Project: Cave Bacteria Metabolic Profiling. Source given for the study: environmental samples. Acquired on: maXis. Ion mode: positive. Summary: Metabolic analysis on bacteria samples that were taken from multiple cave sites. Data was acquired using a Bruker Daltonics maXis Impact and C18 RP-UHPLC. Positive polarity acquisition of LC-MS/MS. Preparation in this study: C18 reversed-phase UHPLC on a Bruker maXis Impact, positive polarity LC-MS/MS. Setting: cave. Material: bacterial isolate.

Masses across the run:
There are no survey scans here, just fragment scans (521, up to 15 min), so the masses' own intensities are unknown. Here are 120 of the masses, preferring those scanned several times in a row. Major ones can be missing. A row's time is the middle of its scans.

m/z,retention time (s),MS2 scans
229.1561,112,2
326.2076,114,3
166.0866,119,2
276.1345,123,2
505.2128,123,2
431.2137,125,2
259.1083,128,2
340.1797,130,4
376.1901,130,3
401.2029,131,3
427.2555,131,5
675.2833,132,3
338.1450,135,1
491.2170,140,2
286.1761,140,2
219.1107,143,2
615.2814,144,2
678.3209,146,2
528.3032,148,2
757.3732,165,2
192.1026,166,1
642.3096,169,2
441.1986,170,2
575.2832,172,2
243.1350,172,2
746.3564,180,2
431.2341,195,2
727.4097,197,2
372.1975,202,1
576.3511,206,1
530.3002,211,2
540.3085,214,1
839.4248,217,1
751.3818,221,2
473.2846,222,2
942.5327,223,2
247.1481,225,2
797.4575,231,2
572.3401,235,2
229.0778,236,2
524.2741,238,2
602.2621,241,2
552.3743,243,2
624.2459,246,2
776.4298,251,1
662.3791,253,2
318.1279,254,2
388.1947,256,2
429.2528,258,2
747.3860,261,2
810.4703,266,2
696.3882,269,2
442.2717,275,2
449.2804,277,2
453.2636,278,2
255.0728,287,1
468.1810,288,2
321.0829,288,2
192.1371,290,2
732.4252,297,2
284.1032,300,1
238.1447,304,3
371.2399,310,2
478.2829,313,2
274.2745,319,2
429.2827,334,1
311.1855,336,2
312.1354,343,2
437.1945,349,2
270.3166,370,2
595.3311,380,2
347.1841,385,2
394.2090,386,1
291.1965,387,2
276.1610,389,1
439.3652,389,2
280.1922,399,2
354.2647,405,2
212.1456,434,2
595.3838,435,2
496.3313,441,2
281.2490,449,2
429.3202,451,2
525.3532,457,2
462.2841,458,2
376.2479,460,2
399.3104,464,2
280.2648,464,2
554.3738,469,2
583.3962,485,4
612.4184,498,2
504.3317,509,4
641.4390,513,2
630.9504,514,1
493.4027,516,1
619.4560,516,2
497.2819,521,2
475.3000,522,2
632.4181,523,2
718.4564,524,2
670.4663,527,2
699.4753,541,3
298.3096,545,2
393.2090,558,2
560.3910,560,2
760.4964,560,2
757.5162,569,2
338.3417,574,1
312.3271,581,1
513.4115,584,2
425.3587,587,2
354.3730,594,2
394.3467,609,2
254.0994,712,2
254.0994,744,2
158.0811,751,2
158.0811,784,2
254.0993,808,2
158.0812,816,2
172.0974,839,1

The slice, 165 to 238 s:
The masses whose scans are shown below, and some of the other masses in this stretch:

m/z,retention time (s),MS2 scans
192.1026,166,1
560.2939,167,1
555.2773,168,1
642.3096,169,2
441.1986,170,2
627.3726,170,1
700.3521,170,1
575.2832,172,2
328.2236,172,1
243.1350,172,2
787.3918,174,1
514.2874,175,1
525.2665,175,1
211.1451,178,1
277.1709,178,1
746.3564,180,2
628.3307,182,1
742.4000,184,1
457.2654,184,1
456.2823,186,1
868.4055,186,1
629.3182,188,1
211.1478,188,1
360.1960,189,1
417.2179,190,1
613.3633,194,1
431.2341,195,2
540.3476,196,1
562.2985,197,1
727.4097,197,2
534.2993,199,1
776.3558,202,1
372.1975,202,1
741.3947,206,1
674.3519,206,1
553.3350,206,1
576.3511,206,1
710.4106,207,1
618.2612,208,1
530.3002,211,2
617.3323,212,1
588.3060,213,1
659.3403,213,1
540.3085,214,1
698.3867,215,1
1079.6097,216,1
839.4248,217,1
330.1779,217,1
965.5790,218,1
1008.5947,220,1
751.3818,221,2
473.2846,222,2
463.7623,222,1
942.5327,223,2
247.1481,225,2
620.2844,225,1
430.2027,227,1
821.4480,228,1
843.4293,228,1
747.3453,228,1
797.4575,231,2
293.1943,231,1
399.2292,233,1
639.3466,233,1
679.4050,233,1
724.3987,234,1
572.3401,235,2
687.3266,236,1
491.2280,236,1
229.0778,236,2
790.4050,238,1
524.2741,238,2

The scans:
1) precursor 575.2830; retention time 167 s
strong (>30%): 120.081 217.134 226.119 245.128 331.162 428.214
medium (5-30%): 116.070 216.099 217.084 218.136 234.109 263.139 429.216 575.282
[M+H]+ of C27H38N6O8; probably NC(=O)CCC(NC(=O)C1CCCN1C(=O)C1CCCN1C(=O)C(N)Cc1ccccc1)C(=O)NC(CO)C(=O)O or a near isomer. Likely class: Polypeptides.
Peaks: 575.282 C27H39N6O8+ precursor; 263.139 C14H19N2O3+; 245.128 C14H17N2O2+; 234.109 C8H16N3O5+; 226.119 C10H16N3O3+; 217.134 C13H17N2O+; 216.099 C8H14N3O4+; 120.081 C8H10N+; 116.070 C5H10NO2+

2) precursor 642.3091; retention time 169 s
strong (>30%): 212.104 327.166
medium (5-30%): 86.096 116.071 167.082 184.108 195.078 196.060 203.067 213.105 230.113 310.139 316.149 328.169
Likely formula C27H43N7O11 ([M+H]+, ion C27H44N7O11+).
Peaks: 212.104 C9H14N3O3+; 195.078 C9H11N2O3+; 184.108 C8H14N3O2+; 167.082 C8H11N2O2+; 116.071 C5H10NO2+; 86.096 C5H12N+

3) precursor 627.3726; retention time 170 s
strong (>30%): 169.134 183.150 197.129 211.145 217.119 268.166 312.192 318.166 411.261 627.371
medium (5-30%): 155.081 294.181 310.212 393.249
Tentatively CCC(C)C(NC(=O)C1CCCN1C(=O)C(N)C(C)C)C(=O)NC(C(=O)N1CCCC1C(=O)NC(C(=O)O)C(C)O)C(C)O or a related isomer (C29H50N6O9, [M+H]+). Likely class: Polypeptides.
Peaks: 627.371 C29H51N6O9+ precursor; 318.166 C13H24N3O6+; 294.181 C15H24N3O3+; 268.166 C13H22N3O3+; 211.145 C11H19N2O2+; 197.129 C10H17N2O2+; 183.150 C10H19N2O+; 169.134 C9H17N2O+; 155.081 C7H11N2O2+
Candidates for C29H50N6O9 [M+H]+, with the chance of each: 38% CCC(C)C(NC(=O)C1CCCN1C(=O)C(N)C(C)C)C(=O)NC(C(=O)N1CCCC1C(=O)NC(C(=O)O)C(C)O)C(C)O; 4% CC(C)CC(NC(=O)C1CCCN1C(=O)C(N)C(C)C)C(=O)NC(C(=O)N1CCCC1C(=O)NC(C(=O)O)C(C)O)C(C)O (in silico); 58% other

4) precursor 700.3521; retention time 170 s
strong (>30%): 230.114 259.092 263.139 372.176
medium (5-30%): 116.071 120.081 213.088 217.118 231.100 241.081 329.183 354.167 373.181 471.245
Tentatively CCC(C)C(NC(=O)C(CCC(=O)O)NC(=O)C(N)CCC(=O)O)C(=O)NC(C(=O)N1CCCC1C(=O)NC(CC(N)=O)C(=O)O)C(C)C or a related isomer (C30H49N7O12, [M+H]+).
Peaks: 263.139 C14H19N2O3+; 120.081 C8H10N+; 116.071 C5H10NO2+
Candidates for C30H49N7O12 [M+H]+, with the chance of each: 33% CCC(C)C(NC(=O)C(CCC(=O)O)NC(=O)C(N)CCC(=O)O)C(=O)NC(C(=O)N1CCCC1C(=O)NC(CC(N)=O)C(=O)O)C(C)C; 67% other

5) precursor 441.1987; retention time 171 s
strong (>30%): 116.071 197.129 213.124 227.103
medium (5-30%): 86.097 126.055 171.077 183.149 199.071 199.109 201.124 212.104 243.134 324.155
By mass alone: 116.071 C5H10NO2+, 86.097 C5H12N+. Often a marker: 86.097 (leucine or isoleucine immonium); isomers are possible. No formula scored well. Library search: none.

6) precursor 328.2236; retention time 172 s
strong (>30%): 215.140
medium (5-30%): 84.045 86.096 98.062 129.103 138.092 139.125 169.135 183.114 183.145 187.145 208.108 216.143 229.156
Likely formula C16H29N3O4 ([M+H]+, ion C16H30N3O4+).
Peaks: 229.156 C11H21N2O3+ loss of C5H9NO; 215.140 C10H19N2O3+; 187.145 C9H19N2O2+; 183.114 C9H15N2O2+; 169.135 C9H17N2O+; 138.092 C8H12NO+; 129.103 C6H13N2O+; 98.062 C5H8NO+; 86.096 C5H12N+; 84.045 C4H6NO+

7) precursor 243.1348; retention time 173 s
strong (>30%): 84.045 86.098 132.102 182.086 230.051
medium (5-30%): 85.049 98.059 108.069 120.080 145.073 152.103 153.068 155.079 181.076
Likely formula C11H18N2O4 ([M+H]+, ion C11H19N2O4+). Likely class: Carboxylic acids and derivatives. A better scan would help confirm this.
Peaks: 132.102 C6H14NO2+; 120.080 C8H10N+; 98.059 C5H8NO+; 86.098 C5H12N+; 84.045 C4H6NO+
Candidates for C11H18N2O4 [M+H]+, with the chance of each: 27% Pyroglutamylleucine, CC(C)CC(NC(=O)C1CCC(=O)N1)C(=O)O; 4% PyroglutamylIsoleucine, CCC(C)C(NC(=O)C1CCC(=O)N1)C(=O)O; 69% other

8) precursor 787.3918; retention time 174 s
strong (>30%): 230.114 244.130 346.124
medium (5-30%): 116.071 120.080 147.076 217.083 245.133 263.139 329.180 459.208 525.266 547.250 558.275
Ion formula probably C33H55N8O14+. A better scan would help confirm this.
Peaks: 120.080 C8H10N+; 116.071 C5H10NO2+

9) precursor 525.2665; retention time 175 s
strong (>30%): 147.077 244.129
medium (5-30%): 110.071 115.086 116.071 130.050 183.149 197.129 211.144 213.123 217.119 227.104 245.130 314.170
Ion formula probably C23H37N6O8+.
Peaks: 244.129 C10H18N3O4+; 213.123 C10H17N2O3+; 211.144 C11H19N2O2+; 197.129 C10H17N2O2+; 183.149 C10H19N2O+; 147.077 C5H11N2O3+; 130.050 C5H8NO3+; 116.071 C5H10NO2+; 115.086 C5H11N2O+; 110.071 C5H8N3+

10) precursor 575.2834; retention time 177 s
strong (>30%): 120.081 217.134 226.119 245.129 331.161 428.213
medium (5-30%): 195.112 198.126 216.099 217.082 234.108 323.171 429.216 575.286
[M+H]+ of C27H38N6O8; probably NC(=O)CCC(NC(=O)C1CCCN1C(=O)C1CCCN1C(=O)C(N)Cc1ccccc1)C(=O)NC(CO)C(=O)O or a near isomer. Likely class: Polypeptides.
Peaks: 575.286 C27H39N6O8+ precursor; 245.129 C14H17N2O2+; 234.108 C8H16N3O5+; 226.119 C10H16N3O3+; 217.134 C13H17N2O+; 216.099 C8H14N3O4+; 195.112 C10H15N2O2+; 120.081 C8H10N+

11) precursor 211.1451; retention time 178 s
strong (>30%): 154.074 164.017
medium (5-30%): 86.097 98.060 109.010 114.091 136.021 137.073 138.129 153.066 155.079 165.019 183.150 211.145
Ion formula C11H19N2O2+; adduct and structure open. Likely class: Carboxylic acids and derivatives.
Peaks: 211.145 C11H19N2O2+ precursor; 183.150 C10H19N2O+ loss of CO; 153.066 C7H9N2O2+ loss of C4H10; 138.129 C9H16N+ loss of C2H3NO2; 137.073 C7H9N2O+ loss of C4H10O; 114.091 C6H12NO+ loss of C5H7NO; 98.060 C5H8NO+; 86.097 C5H12N+

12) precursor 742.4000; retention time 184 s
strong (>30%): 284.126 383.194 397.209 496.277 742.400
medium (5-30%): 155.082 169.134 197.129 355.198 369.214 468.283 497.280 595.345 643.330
Tentatively CCC(C)C(NC(=O)C(CCC(=O)O)NC(=O)CNC(=O)C1CCCN1C(=O)C(N)C(C)C)C(=O)NC(C(=O)NC(CCC(=O)O)C(=O)O)C(C)C or a related isomer (C33H55N7O12, [M+H]+).
Peaks: 742.400 C33H56N7O12+ precursor; 643.330 C28H47N6O11+ loss of C5H9NO; 197.129 C10H17N2O2+; 169.134 C9H17N2O+; 155.082 C7H11N2O2+

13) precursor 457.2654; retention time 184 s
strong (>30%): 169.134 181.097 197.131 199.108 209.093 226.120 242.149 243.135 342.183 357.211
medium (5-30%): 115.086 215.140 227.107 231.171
Likely formula C21H36N4O7 ([M+H]+, ion C21H37N4O7+).
Peaks: 357.211 C16H29N4O5+; 342.183 C19H24N3O3+; 242.149 C11H20N3O3+; 231.171 C11H23N2O3+; 227.107 C15H15O2+; 226.120 C10H16N3O3+; 215.140 C10H19N2O3+; 209.093 C10H13N2O3+; 199.108 C9H15N2O3+; 181.097 C9H13N2O2+; 169.134 C9H17N2O+; 115.086 C5H11N2O+

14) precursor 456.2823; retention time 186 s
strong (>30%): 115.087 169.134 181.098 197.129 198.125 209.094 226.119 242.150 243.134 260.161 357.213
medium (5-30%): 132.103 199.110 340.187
Likely formula C21H37N5O6 ([M+H]+, ion C21H38N5O6+).
Peaks: 357.213 C16H29N4O5+ loss of C5H9NO; 340.187 C16H26N3O5+; 260.161 C11H22N3O4+; 243.134 C11H19N2O4+; 242.150 C11H20N3O3+; 226.119 C10H16N3O3+; 197.129 C10H17N2O2+; 181.098 C9H13N2O2+; 169.134 C9H17N2O+; 132.103 C6H14NO2+; 115.087 C5H11N2O+
Candidates for C21H37N5O6 [M+H]+, with the chance of each: 15% CC(C)CC(NC(=O)C(CCC(N)=O)NC(=O)C1CCCN1C(=O)C(N)C(C)C)C(=O)O (in silico); 5% CCC(C)C(NC(=O)C(CCC(N)=O)NC(=O)C1CCCN1C(=O)C(N)C(C)C)C(=O)O (in silico); 80% other

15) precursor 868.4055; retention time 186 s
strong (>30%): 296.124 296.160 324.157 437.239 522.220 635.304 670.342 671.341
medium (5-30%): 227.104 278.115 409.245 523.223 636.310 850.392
Ion formula probably C37H58N9O15+.
Peaks: 850.392 C37H56N9O14+ loss of H2O

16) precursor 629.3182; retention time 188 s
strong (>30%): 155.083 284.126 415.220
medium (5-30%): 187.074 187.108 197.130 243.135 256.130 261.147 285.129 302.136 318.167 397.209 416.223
Likely formula C27H44N6O11 ([M+H]+, ion C27H45N6O11+).
Peaks: 256.130 C11H18N3O4+; 197.130 C10H17N2O2+; 187.108 C8H15N2O3+; 155.083 C7H11N2O2+

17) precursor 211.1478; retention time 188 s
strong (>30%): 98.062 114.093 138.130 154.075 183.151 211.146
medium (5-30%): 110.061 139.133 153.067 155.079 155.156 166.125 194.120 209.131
Ion formula probably C16H19+. May be an in-source fragment. Some main peaks are unassigned, so the spectrum may be mixed.

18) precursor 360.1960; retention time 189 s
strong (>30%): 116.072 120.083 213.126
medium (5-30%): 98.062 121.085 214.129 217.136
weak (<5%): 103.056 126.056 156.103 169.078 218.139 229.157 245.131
Ion formula C19H26N3O4+; adduct and structure open. Likely class: Polypeptides. May be an in-source fragment.
Peaks: 245.131 C14H17N2O2+; 217.136 C13H17N2O+; 120.083 C8H10N+; 116.072 C5H10NO2+; 103.056 C8H7+; 98.062 C5H8NO+

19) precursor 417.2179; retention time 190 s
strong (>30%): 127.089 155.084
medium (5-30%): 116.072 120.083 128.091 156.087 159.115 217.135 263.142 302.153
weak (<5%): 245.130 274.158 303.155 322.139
Likely formula C21H28N4O5 ([M+H]+, ion C21H29N4O5+). Likely class: Polypeptides.
Peaks: 217.135 C13H17N2O+; 159.115 C7H15N2O2+; 155.084 C12H11+; 120.083 C8H10N+; 116.072 C5H10NO2+
Candidates for C21H28N4O5 [M+H]+, with the chance of each: 21% NCC(=O)N1CCCC1C(=O)NC(Cc1ccccc1)C(=O)N1CCCC1C(=O)O (in silico); 79% other

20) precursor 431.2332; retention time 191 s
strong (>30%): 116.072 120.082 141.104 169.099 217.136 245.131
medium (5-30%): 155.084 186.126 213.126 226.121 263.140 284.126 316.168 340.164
Likely formula C22H30N4O5 ([M+H]+, ion C22H31N4O5+). Likely class: Polypeptides.
Peaks: 340.164 C19H22N3O3+ loss of C3H9NO2; 316.168 C17H22N3O3+; 263.140 C14H19N2O3+; 217.136 C13H17N2O+; 213.126 C15H17O+; 169.099 C13H13+; 141.104 C7H13N2O+; 120.082 C8H10N+; 116.072 C5H10NO2+
Candidates for C22H30N4O5 [M+H]+, with the chance of each: 22% CC(N)C(=O)N1CCCC1C(=O)NC(Cc1ccccc1)C(=O)N1CCCC1C(=O)O (in silico); 78% other

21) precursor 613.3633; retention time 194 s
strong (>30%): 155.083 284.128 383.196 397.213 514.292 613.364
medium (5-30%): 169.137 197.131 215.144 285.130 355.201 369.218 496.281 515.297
Likely formula C28H48N6O9 ([M+H]+, ion C28H49N6O9+). A better scan would help confirm this.
Peaks: 514.292 C23H40N5O8+ loss of C5H9NO; 496.281 C23H38N5O7+; 397.213 C18H29N4O6+; 383.196 C17H27N4O6+; 369.218 C17H29N4O5+; 284.128 C17H18NO3+; 215.144 C15H19O+; 197.131 C15H17+; 155.083 C7H11N2O2+

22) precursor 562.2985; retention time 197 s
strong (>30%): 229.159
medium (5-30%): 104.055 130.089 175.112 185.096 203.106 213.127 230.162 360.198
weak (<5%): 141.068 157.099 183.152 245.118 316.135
Likely formula C24H43N5O8S ([M+H]+, ion C24H44N5O8S+).
Peaks: 316.135 C13H22N3O4S+; 245.118 C15H17O3+; 229.159 C16H21O+; 213.127 C15H17O+; 203.106 C13H15O2+; 185.096 C13H13O+; 175.112 C12H15O+; 157.099 C7H13N2O2+; 104.055 C4H10NS+

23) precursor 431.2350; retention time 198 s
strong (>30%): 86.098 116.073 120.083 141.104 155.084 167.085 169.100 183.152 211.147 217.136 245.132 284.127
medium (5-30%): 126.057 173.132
By mass alone: 116.073 C5H10NO2+, 86.098 C5H12N+. Often a marker: 86.098 (leucine or isoleucine immonium); isomers are possible. No formula scored well. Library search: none.

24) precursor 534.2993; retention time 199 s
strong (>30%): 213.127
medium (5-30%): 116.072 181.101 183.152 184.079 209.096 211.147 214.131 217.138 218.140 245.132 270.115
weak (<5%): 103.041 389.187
Likely formula C26H39N5O7 ([M+H]+, ion C26H40N5O7+).
Peaks: 389.187 C24H25N2O3+; 270.115 C16H16NO3+; 245.132 C19H17+; 213.127 C15H17O+; 211.147 C16H19+; 209.096 C15H13O+; 181.101 C14H13+; 116.072 C5H10NO2+

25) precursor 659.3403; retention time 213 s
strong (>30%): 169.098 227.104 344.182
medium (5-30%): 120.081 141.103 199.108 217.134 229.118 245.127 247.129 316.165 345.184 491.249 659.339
Likely formula C32H46N6O9 ([M+H]+, ion C32H47N6O9+). Likely class: Carboxylic acids and derivatives.
Peaks: 659.339 C32H47N6O9+ precursor; 217.134 C13H17N2O+; 199.108 C9H15N2O3+; 169.098 C8H13N2O2+; 141.103 C7H13N2O+; 120.081 C8H10N+
Candidates for C32H46N6O9 [M+H]+, with the chance of each: 23% CC(N)C(=O)N1CCCC1C(=O)NC(Cc1ccccc1)C(=O)N1CCCC1C(=O)NC(CCC(=O)O)C(=O)NC(C(=O)O)C(C)C (in silico); 77% other

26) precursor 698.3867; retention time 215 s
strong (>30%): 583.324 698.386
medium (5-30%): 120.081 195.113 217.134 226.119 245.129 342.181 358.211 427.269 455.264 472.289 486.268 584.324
Likely formula C35H51N7O8 ([M+H]+, ion C35H52N7O8+). Likely class: Polypeptides.
Peaks: 698.386 C35H52N7O8+ precursor; 245.129 C14H17N2O2+; 226.119 C10H16N3O3+; 217.134 C13H17N2O+; 195.113 C10H15N2O2+; 120.081 C8H10N+

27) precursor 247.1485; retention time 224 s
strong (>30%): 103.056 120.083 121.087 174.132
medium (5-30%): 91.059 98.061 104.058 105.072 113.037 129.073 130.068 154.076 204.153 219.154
Ranked ion formulas (unconfirmed): C11H23N2O2S+, score 0.11. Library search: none.

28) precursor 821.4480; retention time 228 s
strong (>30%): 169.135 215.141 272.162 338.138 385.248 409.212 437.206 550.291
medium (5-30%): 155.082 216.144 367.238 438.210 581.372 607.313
Likely formula C38H60N8O12 ([M+H]+, ion C38H61N8O12+). Likely class: Polypeptides.
Peaks: 169.135 C9H17N2O+; 155.082 C7H11N2O2+
Candidates for C38H60N8O12 [M+H]+, with the chance of each: 20% CC(C)CC(NC(=O)C(NC(=O)C1CCCN1C(=O)C(CCC(=O)O)NC(=O)C1CCC(=O)N1)C(C)C)C(=O)NCC(=O)N1CCCC1C(=O)NC(C(=O)O)C(C)C (in silico); 80% other

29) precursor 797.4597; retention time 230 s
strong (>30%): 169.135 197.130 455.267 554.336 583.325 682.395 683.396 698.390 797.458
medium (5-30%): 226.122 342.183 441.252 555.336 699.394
Likely formula C40H60N8O9 ([M+H]+, ion C40H61N8O9+).
Peaks: 797.458 C40H61N8O9+ precursor; 698.390 C35H52N7O8+ loss of C5H9NO; 226.122 C15H16NO+; 197.130 C10H17N2O2+; 169.135 C9H17N2O+
Candidates for C40H60N8O9 [M+H]+, with the chance of each: 12% CC(C)CC(NC(=O)C(Cc1ccccc1)NC(=O)C1CCCN1C(=O)C1CCCN1C(=O)C(N)C(C)C)C(=O)NC(CCC(N)=O)C(=O)N1CCCC1C(=O)O; 88% other

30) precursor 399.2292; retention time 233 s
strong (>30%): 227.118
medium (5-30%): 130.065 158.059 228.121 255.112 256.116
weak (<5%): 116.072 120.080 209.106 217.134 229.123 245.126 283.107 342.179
Ranked ion formulas (unconfirmed): C23H31N2O4+, score 0.18. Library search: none.

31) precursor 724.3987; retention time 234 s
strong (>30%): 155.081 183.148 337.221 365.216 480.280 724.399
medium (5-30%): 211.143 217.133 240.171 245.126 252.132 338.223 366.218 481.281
Likely formula C37H53N7O8 ([M+H]+, ion C37H54N7O8+). Likely class: Polypeptides.
Peaks: 724.399 C37H54N7O8+ precursor; 240.171 C12H22N3O2+; 217.133 C13H17N2O+; 211.143 C11H19N2O2+; 155.081 C7H11N2O2+
Candidates for C37H53N7O8 [M+H]+, with the chance of each: 15% CCC(C)C(NC(=O)C1CCCN1C(=O)CNC(=O)C1CCCN1C(=O)C(Cc1ccccc1)NC(=O)C1CCCN1)C(=O)N1CCCC1C(=O)O (in silico); 3% CC(C)CC(NC(=O)C1CCCN1C(=O)CNC(=O)C1CCCN1C(=O)C(Cc1ccccc1)NC(=O)C1CCCN1)C(=O)N1CCCC1C(=O)O (in silico); 82% other

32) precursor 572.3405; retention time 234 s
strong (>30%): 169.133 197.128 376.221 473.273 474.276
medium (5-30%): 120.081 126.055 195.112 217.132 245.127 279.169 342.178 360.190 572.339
Tentatively CC(C)CC(NC(=O)C(Cc1ccccc1)NC(=O)C1CCCN1C(=O)C1CCCN1C(=O)C(N)C(C)C)C(=O)O or a related isomer (C30H45N5O6, [M+H]+). Likely class: Polypeptides.
Peaks: 572.339 C30H46N5O6+ precursor; 473.273 C25H37N4O5+ loss of C5H9NO; 217.132 C13H17N2O+; 197.128 C10H17N2O2+; 169.133 C9H17N2O+; 126.055 C6H8NO2+; 120.081 C8H10N+

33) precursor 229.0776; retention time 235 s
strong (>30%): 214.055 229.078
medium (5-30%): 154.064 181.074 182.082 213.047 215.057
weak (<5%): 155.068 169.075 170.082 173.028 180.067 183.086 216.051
Likely formula C13H12N2S ([M+H]+, ion C13H13N2S+).
Peaks: 229.078 C13H13N2S+ precursor; 213.047 C12H9N2S+ loss of CH4; 181.074 C12H9N2+ loss of CH4S; 154.064 C11H8N+ loss of C2H5NS
Candidates for C13H12N2S [M+H]+, with the chance of each: 41% 1-methyl-4-methylthio-beta-carboline, CSc1cnc(C)c2[nH]c3ccccc3c12; 3% CSc1ccc2c(c1)[nH]c1c(C)nccc12 (in silico); 3% CSc1cc2c([nH]c3ccccc32)c(C)n1 (in silico); 53% other

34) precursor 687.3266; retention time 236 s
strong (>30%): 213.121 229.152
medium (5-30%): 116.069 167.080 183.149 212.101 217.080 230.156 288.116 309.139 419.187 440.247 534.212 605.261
By mass alone: 116.069 C5H10NO2+. No formula scored well. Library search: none.

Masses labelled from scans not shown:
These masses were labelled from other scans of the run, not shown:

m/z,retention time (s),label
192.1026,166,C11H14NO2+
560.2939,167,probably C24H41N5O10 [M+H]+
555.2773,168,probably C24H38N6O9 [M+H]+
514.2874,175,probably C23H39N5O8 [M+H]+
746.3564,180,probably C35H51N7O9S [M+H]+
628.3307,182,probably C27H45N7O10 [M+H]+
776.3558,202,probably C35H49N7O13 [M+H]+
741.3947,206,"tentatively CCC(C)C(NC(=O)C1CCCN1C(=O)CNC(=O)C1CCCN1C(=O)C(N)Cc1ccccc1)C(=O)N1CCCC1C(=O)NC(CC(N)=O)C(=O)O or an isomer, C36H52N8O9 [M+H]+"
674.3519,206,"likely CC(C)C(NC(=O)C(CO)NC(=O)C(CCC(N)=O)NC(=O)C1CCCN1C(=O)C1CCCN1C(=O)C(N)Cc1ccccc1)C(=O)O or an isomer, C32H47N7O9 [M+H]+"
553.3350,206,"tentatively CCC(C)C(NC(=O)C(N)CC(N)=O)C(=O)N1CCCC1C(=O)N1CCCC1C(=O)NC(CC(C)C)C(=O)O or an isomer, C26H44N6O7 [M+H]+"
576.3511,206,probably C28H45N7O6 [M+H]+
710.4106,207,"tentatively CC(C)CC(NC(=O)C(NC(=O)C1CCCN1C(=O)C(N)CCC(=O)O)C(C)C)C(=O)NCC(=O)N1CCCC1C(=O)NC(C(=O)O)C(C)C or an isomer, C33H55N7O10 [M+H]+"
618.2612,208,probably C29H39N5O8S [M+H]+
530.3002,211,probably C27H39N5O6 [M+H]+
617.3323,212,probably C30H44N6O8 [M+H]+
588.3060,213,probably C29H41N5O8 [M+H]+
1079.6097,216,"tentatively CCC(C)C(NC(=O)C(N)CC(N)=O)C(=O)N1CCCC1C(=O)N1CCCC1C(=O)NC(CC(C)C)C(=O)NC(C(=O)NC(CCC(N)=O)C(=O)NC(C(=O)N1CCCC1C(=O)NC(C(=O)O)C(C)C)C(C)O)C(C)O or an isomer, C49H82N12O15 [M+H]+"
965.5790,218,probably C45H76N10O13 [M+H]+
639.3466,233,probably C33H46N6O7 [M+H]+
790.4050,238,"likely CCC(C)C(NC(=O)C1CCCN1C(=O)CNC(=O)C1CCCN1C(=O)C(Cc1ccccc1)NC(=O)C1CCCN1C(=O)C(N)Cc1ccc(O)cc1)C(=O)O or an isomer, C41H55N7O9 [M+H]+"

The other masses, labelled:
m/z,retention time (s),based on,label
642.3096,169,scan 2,probably C27H43N7O11 [M+H]+
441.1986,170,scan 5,unassigned
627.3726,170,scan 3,"tentatively CCC(C)C(NC(=O)C1CCCN1C(=O)C(N)C(C)C)C(=O)NC(C(=O)N1CCCC1C(=O)NC(C(=O)O)C(C)O)C(C)O or an isomer, C29H50N6O9 [M+H]+"
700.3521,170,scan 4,"tentatively CCC(C)C(NC(=O)C(CCC(=O)O)NC(=O)C(N)CCC(=O)O)C(=O)NC(C(=O)N1CCCC1C(=O)NC(CC(N)=O)C(=O)O)C(C)C or an isomer, C30H49N7O12 [M+H]+"
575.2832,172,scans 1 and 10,"likely NC(=O)CCC(NC(=O)C1CCCN1C(=O)C1CCCN1C(=O)C(N)Cc1ccccc1)C(=O)NC(CO)C(=O)O or an isomer, C27H38N6O8 [M+H]+"
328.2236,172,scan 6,probably C16H29N3O4 [M+H]+
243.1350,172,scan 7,probably C11H18N2O4 [M+H]+
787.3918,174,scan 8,tentatively C33H55N8O14+
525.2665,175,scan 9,tentatively C23H37N6O8+
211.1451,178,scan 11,C11H19N2O2+
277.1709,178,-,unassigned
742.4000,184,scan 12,"tentatively CCC(C)C(NC(=O)C(CCC(=O)O)NC(=O)CNC(=O)C1CCCN1C(=O)C(N)C(C)C)C(=O)NC(C(=O)NC(CCC(=O)O)C(=O)O)C(C)C or an isomer, C33H55N7O12 [M+H]+"
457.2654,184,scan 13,probably C21H36N4O7 [M+H]+
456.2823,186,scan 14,probably C21H37N5O6 [M+H]+
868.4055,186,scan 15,tentatively C37H58N9O15+
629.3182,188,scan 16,probably C27H44N6O11 [M+H]+
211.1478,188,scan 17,tentatively C16H19+ (the spectrum may be mixed)
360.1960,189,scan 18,C19H26N3O4+
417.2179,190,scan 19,probably C21H28N4O5 [M+H]+
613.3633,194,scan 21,probably C28H48N6O9 [M+H]+
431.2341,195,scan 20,probably C22H30N4O5 [M+H]+
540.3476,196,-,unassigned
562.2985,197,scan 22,probably C24H43N5O8S [M+H]+
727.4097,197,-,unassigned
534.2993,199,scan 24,probably C26H39N5O7 [M+H]+
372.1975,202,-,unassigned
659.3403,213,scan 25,probably C32H46N6O9 [M+H]+
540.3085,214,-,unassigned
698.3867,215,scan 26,probably C35H51N7O8 [M+H]+
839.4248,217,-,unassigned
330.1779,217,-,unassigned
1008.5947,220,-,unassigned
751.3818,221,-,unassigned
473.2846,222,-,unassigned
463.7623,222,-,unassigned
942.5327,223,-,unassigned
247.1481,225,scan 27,unassigned
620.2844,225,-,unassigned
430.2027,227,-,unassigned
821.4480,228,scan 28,probably C38H60N8O12 [M+H]+
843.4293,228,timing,probably [M+Na]+ of the molecule that gives 821.4480 (C38H60N8O12)
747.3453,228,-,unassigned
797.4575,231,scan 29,probably C40H60N8O9 [M+H]+
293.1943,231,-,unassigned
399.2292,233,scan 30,unassigned
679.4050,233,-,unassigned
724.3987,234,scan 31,probably C37H53N7O8 [M+H]+
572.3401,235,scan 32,"tentatively CC(C)CC(NC(=O)C(Cc1ccccc1)NC(=O)C1CCCN1C(=O)C1CCCN1C(=O)C(N)C(C)C)C(=O)O or an isomer, C30H45N5O6 [M+H]+"
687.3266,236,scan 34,unassigned
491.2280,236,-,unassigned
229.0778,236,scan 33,probably C13H12N2S [M+H]+
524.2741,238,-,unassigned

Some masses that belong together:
- At 228 s, 2 masses probably come from one molecule, C38H60N8O12: 821.4480 [M+H]+ and 843.4293 [M+Na]+.